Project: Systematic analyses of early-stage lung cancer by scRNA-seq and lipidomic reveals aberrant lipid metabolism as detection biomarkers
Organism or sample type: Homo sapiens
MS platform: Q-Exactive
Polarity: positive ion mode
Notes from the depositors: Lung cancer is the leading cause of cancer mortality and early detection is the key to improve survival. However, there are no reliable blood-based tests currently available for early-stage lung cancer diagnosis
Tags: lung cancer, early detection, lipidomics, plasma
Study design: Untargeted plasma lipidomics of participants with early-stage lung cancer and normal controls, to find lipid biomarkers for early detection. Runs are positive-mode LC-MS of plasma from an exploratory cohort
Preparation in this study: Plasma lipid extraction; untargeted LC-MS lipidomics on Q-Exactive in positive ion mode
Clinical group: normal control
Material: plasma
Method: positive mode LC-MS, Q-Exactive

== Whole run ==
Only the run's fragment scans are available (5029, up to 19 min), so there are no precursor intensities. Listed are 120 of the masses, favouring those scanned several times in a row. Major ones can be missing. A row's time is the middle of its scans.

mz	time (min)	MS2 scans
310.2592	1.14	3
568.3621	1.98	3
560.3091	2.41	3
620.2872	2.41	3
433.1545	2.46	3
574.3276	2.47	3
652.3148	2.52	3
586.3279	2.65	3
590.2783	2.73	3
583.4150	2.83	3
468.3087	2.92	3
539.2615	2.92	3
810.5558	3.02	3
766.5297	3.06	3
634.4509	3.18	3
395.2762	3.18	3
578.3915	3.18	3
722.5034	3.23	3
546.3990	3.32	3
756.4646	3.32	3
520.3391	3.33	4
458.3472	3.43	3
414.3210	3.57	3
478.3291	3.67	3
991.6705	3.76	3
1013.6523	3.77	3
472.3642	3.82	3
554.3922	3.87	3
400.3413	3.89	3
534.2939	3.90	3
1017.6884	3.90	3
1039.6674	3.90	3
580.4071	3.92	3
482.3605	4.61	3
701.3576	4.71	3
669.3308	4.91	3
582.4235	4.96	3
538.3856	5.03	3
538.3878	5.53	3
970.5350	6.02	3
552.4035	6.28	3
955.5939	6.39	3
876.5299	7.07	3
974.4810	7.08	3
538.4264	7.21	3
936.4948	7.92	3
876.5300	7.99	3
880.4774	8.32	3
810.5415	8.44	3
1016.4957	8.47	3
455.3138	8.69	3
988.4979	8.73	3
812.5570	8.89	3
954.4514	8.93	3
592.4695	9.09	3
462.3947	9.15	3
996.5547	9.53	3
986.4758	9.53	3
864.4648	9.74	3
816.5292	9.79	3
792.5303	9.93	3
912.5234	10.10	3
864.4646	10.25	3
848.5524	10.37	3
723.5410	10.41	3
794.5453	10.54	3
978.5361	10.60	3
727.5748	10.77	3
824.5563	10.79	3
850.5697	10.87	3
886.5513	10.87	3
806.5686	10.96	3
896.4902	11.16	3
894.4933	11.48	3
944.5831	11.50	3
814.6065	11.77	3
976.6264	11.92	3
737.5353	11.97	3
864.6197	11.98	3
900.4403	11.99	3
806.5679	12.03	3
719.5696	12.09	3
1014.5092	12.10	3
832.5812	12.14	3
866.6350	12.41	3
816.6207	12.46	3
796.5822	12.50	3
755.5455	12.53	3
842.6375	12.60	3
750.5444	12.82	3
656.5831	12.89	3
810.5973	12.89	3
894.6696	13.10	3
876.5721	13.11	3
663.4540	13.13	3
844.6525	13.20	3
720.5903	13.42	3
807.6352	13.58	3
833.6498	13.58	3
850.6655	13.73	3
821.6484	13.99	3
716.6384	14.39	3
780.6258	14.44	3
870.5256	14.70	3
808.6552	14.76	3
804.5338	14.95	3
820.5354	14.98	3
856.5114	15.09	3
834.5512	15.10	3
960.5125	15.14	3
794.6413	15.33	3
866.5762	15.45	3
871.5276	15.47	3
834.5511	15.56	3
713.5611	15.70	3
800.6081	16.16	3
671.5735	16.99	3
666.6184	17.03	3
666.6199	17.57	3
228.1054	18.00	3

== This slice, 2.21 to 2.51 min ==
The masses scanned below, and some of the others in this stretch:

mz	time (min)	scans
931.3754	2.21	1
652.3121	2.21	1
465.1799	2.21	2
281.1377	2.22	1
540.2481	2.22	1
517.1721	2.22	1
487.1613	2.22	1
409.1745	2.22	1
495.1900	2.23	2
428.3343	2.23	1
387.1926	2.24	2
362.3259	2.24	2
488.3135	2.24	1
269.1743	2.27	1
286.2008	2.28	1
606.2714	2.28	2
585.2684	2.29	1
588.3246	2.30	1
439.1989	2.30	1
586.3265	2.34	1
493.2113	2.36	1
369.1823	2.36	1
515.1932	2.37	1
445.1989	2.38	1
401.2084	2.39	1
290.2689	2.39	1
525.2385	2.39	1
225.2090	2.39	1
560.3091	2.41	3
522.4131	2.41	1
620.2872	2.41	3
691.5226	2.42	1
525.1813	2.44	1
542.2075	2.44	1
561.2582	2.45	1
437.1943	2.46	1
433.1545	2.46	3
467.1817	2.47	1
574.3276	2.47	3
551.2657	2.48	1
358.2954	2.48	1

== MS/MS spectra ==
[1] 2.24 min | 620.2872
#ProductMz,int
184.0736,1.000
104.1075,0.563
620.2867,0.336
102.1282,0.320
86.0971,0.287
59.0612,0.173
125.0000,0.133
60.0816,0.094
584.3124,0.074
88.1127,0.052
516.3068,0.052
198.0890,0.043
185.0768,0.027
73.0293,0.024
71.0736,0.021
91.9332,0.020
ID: Low-mass fragments fit 104.1075 C5H14NO+, 102.1282 C6H16N+, 88.1127 C5H14N+, 86.0971 C5H12N+, 60.0816 C3H10N+, 59.0612 C2H7N2+. Possible markers: 104.1075 (choline).

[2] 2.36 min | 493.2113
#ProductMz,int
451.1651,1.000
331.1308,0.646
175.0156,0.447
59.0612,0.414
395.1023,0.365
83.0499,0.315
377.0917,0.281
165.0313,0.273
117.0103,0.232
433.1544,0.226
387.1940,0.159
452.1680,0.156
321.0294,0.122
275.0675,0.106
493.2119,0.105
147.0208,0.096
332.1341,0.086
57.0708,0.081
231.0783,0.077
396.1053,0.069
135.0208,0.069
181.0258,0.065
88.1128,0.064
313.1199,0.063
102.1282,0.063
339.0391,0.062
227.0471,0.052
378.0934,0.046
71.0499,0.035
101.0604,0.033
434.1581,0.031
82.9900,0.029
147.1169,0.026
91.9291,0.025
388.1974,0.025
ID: Ion formula probably C22H39O8P2+. This ion alone may not settle the call. (p = 0.76).
Peaks:
- 493.2119 C22H39O8P2+ (precursor)
- 451.1651 C19H33O8P2+ (C3H6 lost)
- 433.1544 C19H31O7P2+ (C3H8O lost)
- 395.1023 C15H25O8P2+ (C7H14 lost)
- 377.0917 C15H23O7P2+ (C7H16O lost)
- 339.0391 C11H17O8P2+ (C11H22 lost)
- 321.0294 C11H15O7P2+ (C11H24O lost)
- 313.1199 C15H22O5P+ (C7H17O3P lost)
- 231.0783 C10H16O4P+
- 227.0471 C10H12O4P+
- 181.0258 C5H10O5P+
- 175.0156 C6H8O4P+
- 165.0313 C5H10O4P+
- 147.0208 C5H8O3P+
- 135.0208 C4H8O3P+
- 83.0499 C5H7O+
- 57.0708 C4H9+

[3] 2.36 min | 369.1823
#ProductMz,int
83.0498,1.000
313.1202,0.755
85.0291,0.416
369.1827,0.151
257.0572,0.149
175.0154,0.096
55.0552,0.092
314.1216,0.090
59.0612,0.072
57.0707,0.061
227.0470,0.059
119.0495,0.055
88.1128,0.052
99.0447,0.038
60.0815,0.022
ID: Ion formula probably C21H25N2O4+. A better scan would help confirm this. (p = 0.72).
Peaks:
- 369.1827 C21H25N2O4+ (precursor)
- 313.1202 C17H17N2O4+ (C4H8 lost)
- 257.0572 C13H9N2O4+ (C8H16 lost)
- 227.0470 C12H7N2O3+ (C9H18O lost)
- 119.0495 C8H7O+
- 88.1128 C5H14N+
- 85.0291 C4H5O2+
- 83.0498 C5H7O+
- 59.0612 C2H7N2+
- 57.0707 C4H9+
- 55.0552 C4H7+

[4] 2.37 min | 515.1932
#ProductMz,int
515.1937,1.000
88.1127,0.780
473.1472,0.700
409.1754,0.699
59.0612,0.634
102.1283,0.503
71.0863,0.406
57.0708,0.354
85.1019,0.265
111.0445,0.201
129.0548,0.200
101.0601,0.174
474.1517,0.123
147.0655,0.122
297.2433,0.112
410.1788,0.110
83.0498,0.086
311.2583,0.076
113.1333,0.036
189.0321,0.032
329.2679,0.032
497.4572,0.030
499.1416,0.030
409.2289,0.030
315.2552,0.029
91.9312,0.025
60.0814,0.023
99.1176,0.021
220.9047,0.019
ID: Ion formula probably C22H38NaO8P2+. This ion alone may not settle the call.

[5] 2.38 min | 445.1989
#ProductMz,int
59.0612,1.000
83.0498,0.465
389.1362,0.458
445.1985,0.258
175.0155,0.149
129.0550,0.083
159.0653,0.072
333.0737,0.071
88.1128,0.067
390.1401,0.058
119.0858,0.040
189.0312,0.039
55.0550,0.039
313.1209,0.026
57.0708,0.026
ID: Neutral losses: C4H8 to 389.1362. Low-mass fragments fit 88.1128 C5H14N+, 59.0612 C2H7N2+. Tentative formulas, best first: C20H33N2O7S+ 0.09; C23H29N2O7+ 0.08.

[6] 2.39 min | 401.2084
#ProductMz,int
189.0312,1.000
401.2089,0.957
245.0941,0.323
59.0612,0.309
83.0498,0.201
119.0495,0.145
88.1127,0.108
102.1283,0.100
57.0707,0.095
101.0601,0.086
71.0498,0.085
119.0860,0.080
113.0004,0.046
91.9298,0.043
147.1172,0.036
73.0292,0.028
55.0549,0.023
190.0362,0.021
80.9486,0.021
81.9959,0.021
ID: Ion formula probably C20H34O6P+. (p = 0.61).
Peaks:
- 401.2089 C20H34O6P+ (precursor)
- 245.0941 C11H18O4P+ (C9H16O2 lost)
- 189.0312 C7H10O4P+
- 119.0860 C9H11+
- 119.0495 C8H7O+
- 113.0004 CH6O4P+
- 101.0601 C5H9O2+
- 83.0498 C5H7O+
- 71.0498 C4H7O+
- 57.0707 C4H9+

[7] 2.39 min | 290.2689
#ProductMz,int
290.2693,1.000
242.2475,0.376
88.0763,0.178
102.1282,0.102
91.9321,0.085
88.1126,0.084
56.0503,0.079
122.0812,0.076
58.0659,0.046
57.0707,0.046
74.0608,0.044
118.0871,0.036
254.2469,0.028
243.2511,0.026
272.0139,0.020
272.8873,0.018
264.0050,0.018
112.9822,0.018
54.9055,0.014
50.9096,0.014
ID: [M+H]+ of C16H35NO3; a weak lead is N,N-bis(2-hydroxyethyl)dodecan-1-amine oxide, CCCCCCCCCCCC[N+]([O-])(CCO)CCO or something close to it. (p = 0.58).
Peaks:
- 290.2693 C16H36NO3+ (precursor)
- 254.2469 C16H32NO+ (2 H2O lost)
- 242.2475 C15H32NO+ (CH4O2 lost)
- 122.0812 C4H12NO3+ (C12H24 lost)
- 118.0871 C5H12NO2+ (C11H24O lost)
- 102.1282 C6H16N+ (C10H20O3 lost)
- 88.1126 C5H14N+
- 88.0763 C4H10NO+
- 74.0608 C3H8NO+
- 58.0659 C3H8N+
- 57.0707 C4H9+
- 56.0503 C3H6N+

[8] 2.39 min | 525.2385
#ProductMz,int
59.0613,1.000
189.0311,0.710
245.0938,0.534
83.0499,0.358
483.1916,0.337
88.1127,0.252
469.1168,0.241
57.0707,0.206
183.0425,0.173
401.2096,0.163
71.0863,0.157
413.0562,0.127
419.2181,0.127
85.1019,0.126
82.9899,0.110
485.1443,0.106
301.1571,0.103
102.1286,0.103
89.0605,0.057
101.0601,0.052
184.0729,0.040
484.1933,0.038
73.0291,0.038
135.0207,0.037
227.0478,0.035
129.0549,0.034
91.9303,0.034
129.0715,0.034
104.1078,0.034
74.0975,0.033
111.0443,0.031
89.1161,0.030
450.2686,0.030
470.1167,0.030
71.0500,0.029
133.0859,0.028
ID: Neutral losses: C3H6 to 483.1916. Low-mass fragments fit 102.1286 C6H16N+, 89.0605 C4H9O2+, 88.1127 C5H14N+, 85.1019 C6H13+, 71.0863 C5H11+, 59.0613 C2H7N2+, 57.0707 C4H9+.

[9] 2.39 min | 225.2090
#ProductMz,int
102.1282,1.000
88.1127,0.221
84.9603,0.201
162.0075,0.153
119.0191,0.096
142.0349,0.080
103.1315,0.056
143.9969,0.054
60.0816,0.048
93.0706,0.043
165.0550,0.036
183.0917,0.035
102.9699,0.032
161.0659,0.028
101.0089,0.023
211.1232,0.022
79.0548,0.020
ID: Low-mass fragments fit 102.1282 C6H16N+, 88.1127 C5H14N+.

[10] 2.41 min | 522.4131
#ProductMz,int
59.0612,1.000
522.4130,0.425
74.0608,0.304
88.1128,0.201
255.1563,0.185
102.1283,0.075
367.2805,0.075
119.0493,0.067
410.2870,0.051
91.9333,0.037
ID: Low-mass fragments fit 102.1283 C6H16N+, 88.1128 C5H14N+, 74.0608 C3H8NO+, 59.0612 C2H7N2+.

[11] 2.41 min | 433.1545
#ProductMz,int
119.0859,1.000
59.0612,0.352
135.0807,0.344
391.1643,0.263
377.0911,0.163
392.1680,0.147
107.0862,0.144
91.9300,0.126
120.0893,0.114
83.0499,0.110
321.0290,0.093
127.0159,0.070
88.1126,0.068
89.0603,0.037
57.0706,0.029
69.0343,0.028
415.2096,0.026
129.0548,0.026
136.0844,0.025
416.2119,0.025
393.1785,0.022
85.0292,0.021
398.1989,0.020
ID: Neutral losses: C4H8 to 377.0911. Low-mass fragments fit 107.0862 C8H11+, 88.1126 C5H14N+, 59.0612 C2H7N2+. Tentative formulas, best first: C28H21N2O3+ 0.08.

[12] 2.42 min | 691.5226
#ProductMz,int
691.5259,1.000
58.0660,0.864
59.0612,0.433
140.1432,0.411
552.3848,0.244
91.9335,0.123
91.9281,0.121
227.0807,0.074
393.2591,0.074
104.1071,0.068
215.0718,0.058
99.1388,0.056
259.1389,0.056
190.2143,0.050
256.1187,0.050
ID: Low-mass fragments fit 140.1432 C9H18N+, 104.1071 C5H14NO+, 59.0612 C2H7N2+, 58.0660 C3H8N+.

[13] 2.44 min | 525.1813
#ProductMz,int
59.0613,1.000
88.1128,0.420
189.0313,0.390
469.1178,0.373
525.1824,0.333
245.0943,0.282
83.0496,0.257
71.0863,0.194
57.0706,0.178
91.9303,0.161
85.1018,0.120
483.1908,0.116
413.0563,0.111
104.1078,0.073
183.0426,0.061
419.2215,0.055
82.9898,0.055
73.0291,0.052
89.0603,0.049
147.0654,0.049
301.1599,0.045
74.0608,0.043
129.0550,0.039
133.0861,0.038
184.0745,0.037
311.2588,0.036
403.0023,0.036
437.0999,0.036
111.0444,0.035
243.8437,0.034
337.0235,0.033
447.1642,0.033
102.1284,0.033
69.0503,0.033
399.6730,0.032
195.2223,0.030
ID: Neutral losses: C4H8 to 469.1178. Low-mass fragments fit 104.1078 C5H14NO+, 88.1128 C5H14N+, 85.1018 C6H13+, 73.0291 C3H5O2+, 71.0863 C5H11+, 59.0613 C2H7N2+, 57.0706 C4H9+. Tentative formulas, best first: C32H26N2NaO4+ 0.26; C26H29N4O6S+ 0.12.

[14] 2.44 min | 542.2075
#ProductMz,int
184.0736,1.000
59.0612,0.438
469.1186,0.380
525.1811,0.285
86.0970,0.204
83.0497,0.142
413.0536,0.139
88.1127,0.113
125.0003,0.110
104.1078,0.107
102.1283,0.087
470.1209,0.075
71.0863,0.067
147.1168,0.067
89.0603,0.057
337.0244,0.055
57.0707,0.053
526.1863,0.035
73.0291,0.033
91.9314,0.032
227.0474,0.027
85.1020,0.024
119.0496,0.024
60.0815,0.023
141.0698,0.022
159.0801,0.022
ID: Ion formula probably C25H38NO8P2+. (p = 0.58).
Peaks:
- 525.1811 C25H35O8P2+ (NH3 lost)
- 469.1186 C21H27O8P2+ (C4H11N lost)
- 413.0536 C17H19O8P2+ (C8H19N lost)
- 337.0244 C11H15O8P2+
- 147.1168 C11H15+
- 125.0003 C2H6O4P+
- 89.0603 C4H9O2+
- 83.0497 C5H7O+
- 71.0863 C5H11+
- 57.0707 C4H9+

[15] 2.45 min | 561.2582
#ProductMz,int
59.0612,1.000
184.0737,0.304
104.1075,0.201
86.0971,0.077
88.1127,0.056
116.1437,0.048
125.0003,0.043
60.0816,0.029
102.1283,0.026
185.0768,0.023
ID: Low-mass fragments fit 104.1075 C5H14NO+, 88.1127 C5H14N+, 86.0971 C5H12N+, 59.0612 C2H7N2+. Possible markers: 104.1075 (choline).

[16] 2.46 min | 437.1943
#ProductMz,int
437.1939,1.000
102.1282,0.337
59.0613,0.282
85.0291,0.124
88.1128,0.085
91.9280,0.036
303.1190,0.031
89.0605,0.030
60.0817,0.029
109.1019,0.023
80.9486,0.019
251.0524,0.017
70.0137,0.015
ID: Low-mass fragments fit 109.1019 C8H13+, 102.1282 C6H16N+, 89.0605 C4H9O2+, 88.1128 C5H14N+, 85.0291 C4H5O2+, 60.0817 C3H10N+, 59.0613 C2H7N2+. Possible markers: 85.0291 (the acylcarnitine marker). Tentative formulas, best first: C18H33N2O8S+ 0.10.

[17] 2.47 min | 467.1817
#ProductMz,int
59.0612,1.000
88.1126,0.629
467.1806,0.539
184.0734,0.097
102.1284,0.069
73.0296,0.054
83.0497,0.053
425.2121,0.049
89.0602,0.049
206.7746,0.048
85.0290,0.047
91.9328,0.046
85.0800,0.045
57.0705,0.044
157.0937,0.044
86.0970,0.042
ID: Ion formula probably C24H32ClO7+. This ion alone may not settle the call. Much of the strong signal is not assigned to this ion.

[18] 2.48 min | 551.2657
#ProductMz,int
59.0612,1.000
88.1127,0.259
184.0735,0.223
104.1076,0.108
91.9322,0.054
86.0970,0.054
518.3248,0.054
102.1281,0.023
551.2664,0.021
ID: Low-mass fragments fit 104.1076 C5H14NO+, 88.1127 C5H14N+, 86.0970 C5H12N+, 59.0612 C2H7N2+.

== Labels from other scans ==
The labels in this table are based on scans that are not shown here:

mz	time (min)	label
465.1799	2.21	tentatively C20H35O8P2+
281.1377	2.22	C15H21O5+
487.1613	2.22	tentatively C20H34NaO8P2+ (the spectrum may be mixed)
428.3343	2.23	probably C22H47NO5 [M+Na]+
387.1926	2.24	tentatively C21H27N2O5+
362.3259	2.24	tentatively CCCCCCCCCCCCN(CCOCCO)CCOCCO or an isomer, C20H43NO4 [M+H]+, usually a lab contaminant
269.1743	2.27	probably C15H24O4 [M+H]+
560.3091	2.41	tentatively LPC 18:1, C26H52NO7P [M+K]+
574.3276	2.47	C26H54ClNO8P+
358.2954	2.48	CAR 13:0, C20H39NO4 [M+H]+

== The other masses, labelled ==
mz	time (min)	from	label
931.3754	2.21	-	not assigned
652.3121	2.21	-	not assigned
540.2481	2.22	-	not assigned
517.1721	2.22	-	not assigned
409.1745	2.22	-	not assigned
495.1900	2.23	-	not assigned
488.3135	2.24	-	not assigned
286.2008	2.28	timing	probably [M+NH4]+ of the molecule that gives 269.1743 (C15H24O4)
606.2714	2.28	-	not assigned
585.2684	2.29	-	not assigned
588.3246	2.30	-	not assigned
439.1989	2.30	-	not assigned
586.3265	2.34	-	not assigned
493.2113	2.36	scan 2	tentatively C22H39O8P2+
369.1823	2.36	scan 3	tentatively C21H25N2O4+
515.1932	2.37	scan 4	tentatively C22H38NaO8P2+
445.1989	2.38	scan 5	not assigned
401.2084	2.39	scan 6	tentatively C20H34O6P+
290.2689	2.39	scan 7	tentatively N,N-bis(2-hydroxyethyl)dodecan-1-amine oxide or an isomer, C16H35NO3 [M+H]+, usually a lab contaminant
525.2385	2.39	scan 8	not assigned
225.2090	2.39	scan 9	not assigned
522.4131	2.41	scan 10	not assigned
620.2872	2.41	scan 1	not assigned
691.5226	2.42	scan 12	not assigned
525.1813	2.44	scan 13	not assigned
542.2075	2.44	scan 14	tentatively C25H38NO8P2+
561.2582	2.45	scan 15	not assigned
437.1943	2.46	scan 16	not assigned
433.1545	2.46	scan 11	not assigned
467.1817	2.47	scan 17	tentatively C24H32ClO7+ (the spectrum may be mixed)
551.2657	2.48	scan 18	not assigned

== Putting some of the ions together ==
- At 2.27 min, 2 masses probably come from one molecule, C15H24O4: 269.1743 [M+H]+ and 286.2008 [M+NH4]+.